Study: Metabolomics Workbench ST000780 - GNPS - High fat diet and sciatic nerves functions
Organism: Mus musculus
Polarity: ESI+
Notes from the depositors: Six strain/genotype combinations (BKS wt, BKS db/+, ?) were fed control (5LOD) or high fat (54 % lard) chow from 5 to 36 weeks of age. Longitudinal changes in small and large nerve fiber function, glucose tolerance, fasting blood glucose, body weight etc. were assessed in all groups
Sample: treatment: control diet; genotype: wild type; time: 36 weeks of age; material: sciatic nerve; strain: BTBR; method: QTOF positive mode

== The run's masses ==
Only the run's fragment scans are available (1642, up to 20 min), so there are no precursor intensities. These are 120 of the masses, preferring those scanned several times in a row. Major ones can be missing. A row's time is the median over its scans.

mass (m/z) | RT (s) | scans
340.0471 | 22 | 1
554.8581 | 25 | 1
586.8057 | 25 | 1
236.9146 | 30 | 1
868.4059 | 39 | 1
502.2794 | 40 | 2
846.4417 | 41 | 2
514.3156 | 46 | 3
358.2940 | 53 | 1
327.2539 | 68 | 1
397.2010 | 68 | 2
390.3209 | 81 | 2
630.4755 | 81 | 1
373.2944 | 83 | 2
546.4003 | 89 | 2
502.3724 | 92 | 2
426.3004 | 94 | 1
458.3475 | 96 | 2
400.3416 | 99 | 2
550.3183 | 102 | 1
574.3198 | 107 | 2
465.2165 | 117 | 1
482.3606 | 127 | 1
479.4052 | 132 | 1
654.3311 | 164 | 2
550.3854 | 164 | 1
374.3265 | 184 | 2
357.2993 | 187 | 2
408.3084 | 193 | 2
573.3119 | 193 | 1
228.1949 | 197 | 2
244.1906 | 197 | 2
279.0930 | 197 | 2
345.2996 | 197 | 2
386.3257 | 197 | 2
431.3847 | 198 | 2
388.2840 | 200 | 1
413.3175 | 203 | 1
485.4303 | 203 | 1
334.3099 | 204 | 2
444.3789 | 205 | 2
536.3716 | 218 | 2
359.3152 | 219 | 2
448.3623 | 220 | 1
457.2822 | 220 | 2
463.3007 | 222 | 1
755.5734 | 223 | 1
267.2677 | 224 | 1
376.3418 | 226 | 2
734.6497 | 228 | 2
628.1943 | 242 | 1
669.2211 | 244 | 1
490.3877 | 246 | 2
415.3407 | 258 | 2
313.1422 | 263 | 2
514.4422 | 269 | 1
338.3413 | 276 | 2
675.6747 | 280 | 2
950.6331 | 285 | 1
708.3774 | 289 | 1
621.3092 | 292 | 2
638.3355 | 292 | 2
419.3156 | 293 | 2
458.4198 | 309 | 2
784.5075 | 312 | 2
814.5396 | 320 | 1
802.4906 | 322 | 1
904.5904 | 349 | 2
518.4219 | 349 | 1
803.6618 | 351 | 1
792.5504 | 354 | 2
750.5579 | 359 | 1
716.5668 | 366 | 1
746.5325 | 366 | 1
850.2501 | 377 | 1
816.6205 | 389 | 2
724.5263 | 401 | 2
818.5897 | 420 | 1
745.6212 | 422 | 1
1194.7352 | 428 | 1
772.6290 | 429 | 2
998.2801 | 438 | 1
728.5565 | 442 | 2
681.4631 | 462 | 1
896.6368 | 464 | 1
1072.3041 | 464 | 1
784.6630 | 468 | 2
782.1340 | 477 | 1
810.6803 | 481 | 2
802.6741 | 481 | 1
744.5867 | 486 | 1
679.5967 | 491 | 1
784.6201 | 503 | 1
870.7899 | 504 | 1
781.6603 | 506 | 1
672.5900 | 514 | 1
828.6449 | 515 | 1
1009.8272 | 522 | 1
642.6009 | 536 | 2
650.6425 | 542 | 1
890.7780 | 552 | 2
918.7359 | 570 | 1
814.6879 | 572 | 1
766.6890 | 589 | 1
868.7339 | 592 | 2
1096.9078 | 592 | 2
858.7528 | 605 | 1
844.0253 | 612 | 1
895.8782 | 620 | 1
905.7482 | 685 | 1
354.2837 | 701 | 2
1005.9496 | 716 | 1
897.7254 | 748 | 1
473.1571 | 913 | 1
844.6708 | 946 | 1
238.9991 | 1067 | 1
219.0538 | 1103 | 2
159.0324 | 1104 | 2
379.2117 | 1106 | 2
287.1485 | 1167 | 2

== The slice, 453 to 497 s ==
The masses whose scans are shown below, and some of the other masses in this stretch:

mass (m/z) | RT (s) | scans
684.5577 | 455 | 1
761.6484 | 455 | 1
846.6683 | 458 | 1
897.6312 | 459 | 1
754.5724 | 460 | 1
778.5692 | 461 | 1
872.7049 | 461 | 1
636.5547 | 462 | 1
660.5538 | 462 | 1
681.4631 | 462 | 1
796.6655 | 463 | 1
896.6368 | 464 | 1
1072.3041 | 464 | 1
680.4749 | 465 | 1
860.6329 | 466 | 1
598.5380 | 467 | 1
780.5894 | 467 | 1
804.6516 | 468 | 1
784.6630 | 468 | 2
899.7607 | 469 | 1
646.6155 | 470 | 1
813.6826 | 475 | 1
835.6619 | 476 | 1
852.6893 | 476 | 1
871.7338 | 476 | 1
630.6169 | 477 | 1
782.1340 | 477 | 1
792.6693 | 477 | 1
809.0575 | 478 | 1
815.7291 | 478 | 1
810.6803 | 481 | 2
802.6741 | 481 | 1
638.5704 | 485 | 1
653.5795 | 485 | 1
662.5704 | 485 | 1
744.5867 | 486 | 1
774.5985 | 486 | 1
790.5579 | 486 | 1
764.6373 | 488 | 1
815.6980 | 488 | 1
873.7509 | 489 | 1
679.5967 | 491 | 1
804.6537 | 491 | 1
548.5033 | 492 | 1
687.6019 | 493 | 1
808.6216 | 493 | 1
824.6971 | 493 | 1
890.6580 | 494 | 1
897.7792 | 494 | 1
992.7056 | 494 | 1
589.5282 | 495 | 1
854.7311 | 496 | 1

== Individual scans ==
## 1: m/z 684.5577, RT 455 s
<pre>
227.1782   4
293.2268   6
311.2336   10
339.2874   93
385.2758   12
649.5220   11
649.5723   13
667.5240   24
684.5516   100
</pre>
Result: Precursor ion composition C43H74NO5+; no structure assigned.
Annotated peaks: 684.5516 precursor; 649.5220 C43H69O4+ (H2O + NH3 lost); 385.2758 C25H37O3+; 293.2268 C22H29+

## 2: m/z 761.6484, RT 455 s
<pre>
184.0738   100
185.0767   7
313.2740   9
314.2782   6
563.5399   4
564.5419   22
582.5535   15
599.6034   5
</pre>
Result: Level 3: SM 38:0;O2 | C43H89N2O6P | [M+H]+.
Annotated peaks: 563.5399 C37H71O3+; 313.2740 C19H37O3+; 184.0738 C5H15NO4P+

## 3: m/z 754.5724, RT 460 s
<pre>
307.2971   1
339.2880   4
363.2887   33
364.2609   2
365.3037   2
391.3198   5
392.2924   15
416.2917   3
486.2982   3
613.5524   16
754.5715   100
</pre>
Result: Tentatively the lipid PE O-38:4 (C43H80NO7P, [M+H]+). Estimated probability 0.59.
Annotated peaks: 754.5715 precursor; 486.2982 C25H45NO6P+; 416.2917 C22H43NO4P+; 392.2924 C20H43NO4P+; 391.3198 C25H43O3+; 365.3037 C23H41O3+; 364.2609 C18H39NO4P+; 363.2887 C23H39O3+; 339.2880 C21H39O3+

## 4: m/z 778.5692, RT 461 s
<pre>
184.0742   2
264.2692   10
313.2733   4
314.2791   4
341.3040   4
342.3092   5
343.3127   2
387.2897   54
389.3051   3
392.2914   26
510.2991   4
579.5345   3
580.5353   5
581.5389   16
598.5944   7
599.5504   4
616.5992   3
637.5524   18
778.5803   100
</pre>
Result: C45H81NO7P+; most likely C45H80NO7P as [M+H]+. No structure assigned. Estimated probability 0.98. Likely class: Glycerophospholipids.
Annotated peaks: 778.5803 precursor; 598.5944 C41H76NO+; 579.5345 C37H71O4+; 510.2991 C27H45NO6P+; 392.2914 C20H43NO4P+; 389.3051 C25H41O3+; 387.2897 C25H39O3+; 341.3040 C21H41O3+; 313.2733 C19H37O3+; 264.2692 C18H34N+; 184.0742 C5H15NO4P+

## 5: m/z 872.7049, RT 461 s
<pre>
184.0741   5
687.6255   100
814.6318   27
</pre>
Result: Tentative composition C50H99NO8P+.

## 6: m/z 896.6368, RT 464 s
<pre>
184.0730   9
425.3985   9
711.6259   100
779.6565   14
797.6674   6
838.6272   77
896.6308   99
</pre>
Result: PS 44:4, C50H90NO10P, [M+H]+; phosphatidylserine by its class-specific fragments. Sum composition; the individual chains are not resolved.
Annotated peaks: 896.6308 precursor; 425.3985 C27H53O3+

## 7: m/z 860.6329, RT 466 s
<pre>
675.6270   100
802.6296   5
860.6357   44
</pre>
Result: Ion formula C47H91NO10P+; adduct and structure open. Estimated probability 1.00. Likely class: Glycerophospholipids.
Annotated peaks: 860.6357 precursor; 802.6296 C45H89NO8P+ (C2H2O2 lost)

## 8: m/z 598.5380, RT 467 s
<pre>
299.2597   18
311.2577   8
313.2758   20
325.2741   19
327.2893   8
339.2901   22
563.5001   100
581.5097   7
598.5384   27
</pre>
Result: diacylglycerol; DG 33:1; C36H68O5; [M+NH4]+.
Annotated peaks: 598.5384 precursor; 339.2901 C21H39O3+; 327.2893 C20H39O3+; 325.2741 C20H37O3+; 313.2758 C19H37O3+; 311.2577 C19H35O3+; 299.2597 C18H35O3+

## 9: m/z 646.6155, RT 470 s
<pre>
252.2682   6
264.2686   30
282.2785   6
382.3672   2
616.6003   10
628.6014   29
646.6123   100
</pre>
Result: Tentatively the lipid Cer 42:3;O2 (C42H79NO3, [M+H]+). Estimated probability 0.52.
Annotated peaks: 646.6123 precursor; 628.6014 C42H78NO2+ (H2O lost); 616.6003 C41H78NO2+ (CH2O lost); 382.3672 C24H48NO2+; 282.2785 C18H36NO+; 264.2686 C18H34N+; 252.2682 C17H34N+

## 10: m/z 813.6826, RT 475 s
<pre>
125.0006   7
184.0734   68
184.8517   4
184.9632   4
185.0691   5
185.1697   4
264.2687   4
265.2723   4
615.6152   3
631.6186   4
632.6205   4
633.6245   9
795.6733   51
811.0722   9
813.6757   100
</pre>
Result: Fragments are those of a sphingomyelin. Mass fits SM 42:2;O2, C47H93N2O6P, as [M+H]+. Sum composition; the individual chains are not resolved.
Annotated peaks: 795.6733 C47H92N2O5P+ (H2O lost); 264.2687 C18H34N+; 185.0691 C4H14N2O4P+; 184.0734 C5H15NO4P+; 125.0006 C2H6O4P+

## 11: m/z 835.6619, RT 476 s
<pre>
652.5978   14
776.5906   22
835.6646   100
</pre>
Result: Elutes with scan 10, and together they fit one molecule, C47H93N2O6P, as [M+H]+ there and [M+Na]+ here. Lipid SM 42:2;O2 (C47H93N2O6P, [M+Na]+); chains and positions are not fixed. Estimated probability 0.95.
Annotated peaks: 835.6646 precursor; 776.5906 C44H84NNaO6P+ (C3H9N lost)

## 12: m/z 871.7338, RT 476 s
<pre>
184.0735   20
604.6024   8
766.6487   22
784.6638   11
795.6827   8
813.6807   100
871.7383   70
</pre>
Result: Tentative composition C50H99N2O9+. Another ion of the same compound would help confirm this. Estimated probability 0.53.
Annotated peaks: 871.7383 precursor; 813.6807 C48H93O9+ (C2H6N2 lost); 795.6827 C47H91N2O7+ (C3H8O2 lost); 784.6638 C46H90NO8+ (C4H9NO lost); 766.6487 C45H86N2O7+•; 604.6024 C40H78NO2+

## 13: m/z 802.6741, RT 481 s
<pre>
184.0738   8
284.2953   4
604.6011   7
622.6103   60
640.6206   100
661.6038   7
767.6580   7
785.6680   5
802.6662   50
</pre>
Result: Ion formula C46H92NO9+; adduct and structure open. Estimated probability 0.98. Likely class: Sphingolipids.
Annotated peaks: 661.6038 C39H81O7+; 640.6206 C44H80O2+•; 622.6103 C44H78O+•; 604.6011 C40H78NO2+; 284.2953 C18H38NO+

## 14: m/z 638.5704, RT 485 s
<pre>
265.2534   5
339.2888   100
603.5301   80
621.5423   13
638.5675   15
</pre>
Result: C39H76NO5+; most likely C39H72O5 as [M+NH4]+. No structure assigned. Estimated probability 1.00. Likely class: Glycerolipids.
Annotated peaks: 638.5675 precursor; 339.2888 C21H39O3+; 265.2534 C18H33O+

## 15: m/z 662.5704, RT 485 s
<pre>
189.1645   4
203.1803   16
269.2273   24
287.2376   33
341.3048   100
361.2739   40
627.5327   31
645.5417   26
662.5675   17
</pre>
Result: DG 18:0_20:4, C41H72O5, [M+NH4]+; diacylglycerol by its class-specific fragments. Double-bond positions are not determined.
Annotated peaks: 662.5675 precursor; 627.5327 C41H71O4+ (H2O + NH3 lost); 361.2739 C23H37O3+; 341.3048 C21H41O3+; 287.2376 C20H31O+; 269.2273 C20H29+; 203.1803 C15H23+; 189.1645 C14H21+

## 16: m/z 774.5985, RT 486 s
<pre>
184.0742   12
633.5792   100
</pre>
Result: Ion formula C43H85NO8P+; adduct and structure open. Estimated probability 0.96.
Annotated peaks: 184.0742 C5H15NO4P+

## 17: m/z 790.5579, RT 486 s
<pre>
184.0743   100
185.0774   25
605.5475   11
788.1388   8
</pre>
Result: C42H81NO10P+; most likely C42H80NO10P as [M+H]+. No structure assigned. Estimated probability 0.92. Likely class: Glycerophospholipids.
Annotated peaks: 184.0743 C5H15NO4P+

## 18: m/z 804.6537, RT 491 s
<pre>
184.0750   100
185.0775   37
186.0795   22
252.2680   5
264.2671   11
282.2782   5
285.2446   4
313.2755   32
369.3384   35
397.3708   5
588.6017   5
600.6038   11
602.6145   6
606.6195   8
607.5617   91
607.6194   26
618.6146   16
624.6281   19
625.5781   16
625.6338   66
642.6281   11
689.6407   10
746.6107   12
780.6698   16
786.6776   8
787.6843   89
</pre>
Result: Precursor ion composition C45H90NO10+; no structure assigned.
Annotated peaks: 625.6338 C44H81O+; 625.5781 C39H77O5+; 624.6281 C40H82NO3+; 607.6194 C44H79+; 606.6195 C40H80NO2+; 397.3708 C25H49O3+; 369.3384 C23H45O3+; 313.2755 C19H37O3+; 285.2446 C17H33O3+; 282.2782 C18H36NO+; 252.2680 C17H34N+; 184.0750 C12H10NO+

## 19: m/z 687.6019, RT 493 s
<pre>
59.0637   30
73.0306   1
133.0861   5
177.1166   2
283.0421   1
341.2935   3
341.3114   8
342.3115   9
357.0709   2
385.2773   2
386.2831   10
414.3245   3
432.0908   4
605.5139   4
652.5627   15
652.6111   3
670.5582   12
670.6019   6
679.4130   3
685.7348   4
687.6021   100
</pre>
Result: Ion formula C43H79N2O4+; adduct and structure open. Another ion of the same compound would help confirm this.

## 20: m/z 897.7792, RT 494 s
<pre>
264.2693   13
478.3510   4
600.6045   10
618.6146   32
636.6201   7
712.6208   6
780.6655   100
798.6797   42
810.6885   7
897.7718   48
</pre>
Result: Probably HexCer 47:2;O2, C53H101NO8, as [M+NH4]+. Estimated probability 0.81.
Annotated peaks: 810.6885 C48H92NO8+ (C5H13N lost); 798.6797 C47H92NO8+ (C6H13N lost); 780.6655 C46H88N2O7+•; 264.2693 C18H34N+

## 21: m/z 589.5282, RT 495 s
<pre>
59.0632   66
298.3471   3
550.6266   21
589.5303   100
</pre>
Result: Ion formula C37H69N2O3+; adduct and structure open. Another ion of the same compound would help confirm this.

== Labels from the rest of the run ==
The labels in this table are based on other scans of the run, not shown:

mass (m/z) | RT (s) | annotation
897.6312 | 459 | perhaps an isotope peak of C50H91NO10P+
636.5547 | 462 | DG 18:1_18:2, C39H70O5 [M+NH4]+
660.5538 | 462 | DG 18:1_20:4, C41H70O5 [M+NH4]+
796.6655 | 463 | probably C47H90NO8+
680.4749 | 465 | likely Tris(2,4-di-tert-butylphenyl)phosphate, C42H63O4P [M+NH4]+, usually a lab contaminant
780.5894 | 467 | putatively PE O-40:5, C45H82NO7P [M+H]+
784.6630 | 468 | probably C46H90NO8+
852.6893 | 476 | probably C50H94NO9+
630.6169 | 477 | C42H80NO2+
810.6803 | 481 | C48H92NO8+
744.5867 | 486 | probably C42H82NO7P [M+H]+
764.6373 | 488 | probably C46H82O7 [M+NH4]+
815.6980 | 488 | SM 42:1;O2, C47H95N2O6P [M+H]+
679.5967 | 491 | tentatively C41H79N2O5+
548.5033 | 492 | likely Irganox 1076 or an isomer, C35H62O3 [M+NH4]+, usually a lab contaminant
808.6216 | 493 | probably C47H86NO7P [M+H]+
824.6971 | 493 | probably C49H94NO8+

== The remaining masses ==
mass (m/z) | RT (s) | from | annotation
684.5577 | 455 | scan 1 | C43H74NO5+
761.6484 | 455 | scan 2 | SM 38:0;O2, C43H89N2O6P [M+H]+
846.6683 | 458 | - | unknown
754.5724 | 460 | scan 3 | tentatively PE O-38:4, C43H80NO7P [M+H]+
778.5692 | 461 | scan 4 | probably C45H80NO7P [M+H]+
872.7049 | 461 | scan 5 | tentatively C50H99NO8P+
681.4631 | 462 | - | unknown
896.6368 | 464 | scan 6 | PS 44:4, C50H90NO10P [M+H]+
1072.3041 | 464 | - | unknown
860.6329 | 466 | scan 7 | C47H91NO10P+
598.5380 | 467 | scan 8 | DG 33:1, C36H68O5 [M+NH4]+
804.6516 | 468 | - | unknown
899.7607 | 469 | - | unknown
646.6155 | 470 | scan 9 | tentatively Cer 42:3;O2, C42H79NO3 [M+H]+
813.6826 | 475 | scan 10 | SM 42:2;O2, C47H93N2O6P [M+H]+
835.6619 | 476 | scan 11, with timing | probably [M+Na]+ of the molecule that gives 813.6826 (SM 42:2;O2)
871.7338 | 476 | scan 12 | tentatively C50H99N2O9+
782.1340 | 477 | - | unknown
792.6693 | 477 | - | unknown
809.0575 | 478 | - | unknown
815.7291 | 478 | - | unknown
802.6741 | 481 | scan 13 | C46H92NO9+
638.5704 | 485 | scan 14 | probably C39H72O5 [M+NH4]+
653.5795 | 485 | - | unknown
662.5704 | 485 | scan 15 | DG 18:0_20:4, C41H72O5 [M+NH4]+
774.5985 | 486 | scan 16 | C43H85NO8P+
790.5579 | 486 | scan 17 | probably C42H80NO10P [M+H]+
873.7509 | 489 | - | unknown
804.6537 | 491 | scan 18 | C45H90NO10+
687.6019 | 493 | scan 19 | probably C43H79N2O4+
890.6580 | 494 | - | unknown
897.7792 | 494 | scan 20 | likely HexCer 47:2;O2, C53H101NO8 [M+NH4]+
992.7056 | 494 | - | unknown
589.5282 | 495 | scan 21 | probably C37H69N2O3+
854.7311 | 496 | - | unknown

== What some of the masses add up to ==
- At 475 s, 2 masses probably come from one molecule, SM 42:2;O2 (C47H93N2O6P): 813.6826 [M+H]+ and 835.6619 [M+Na]+.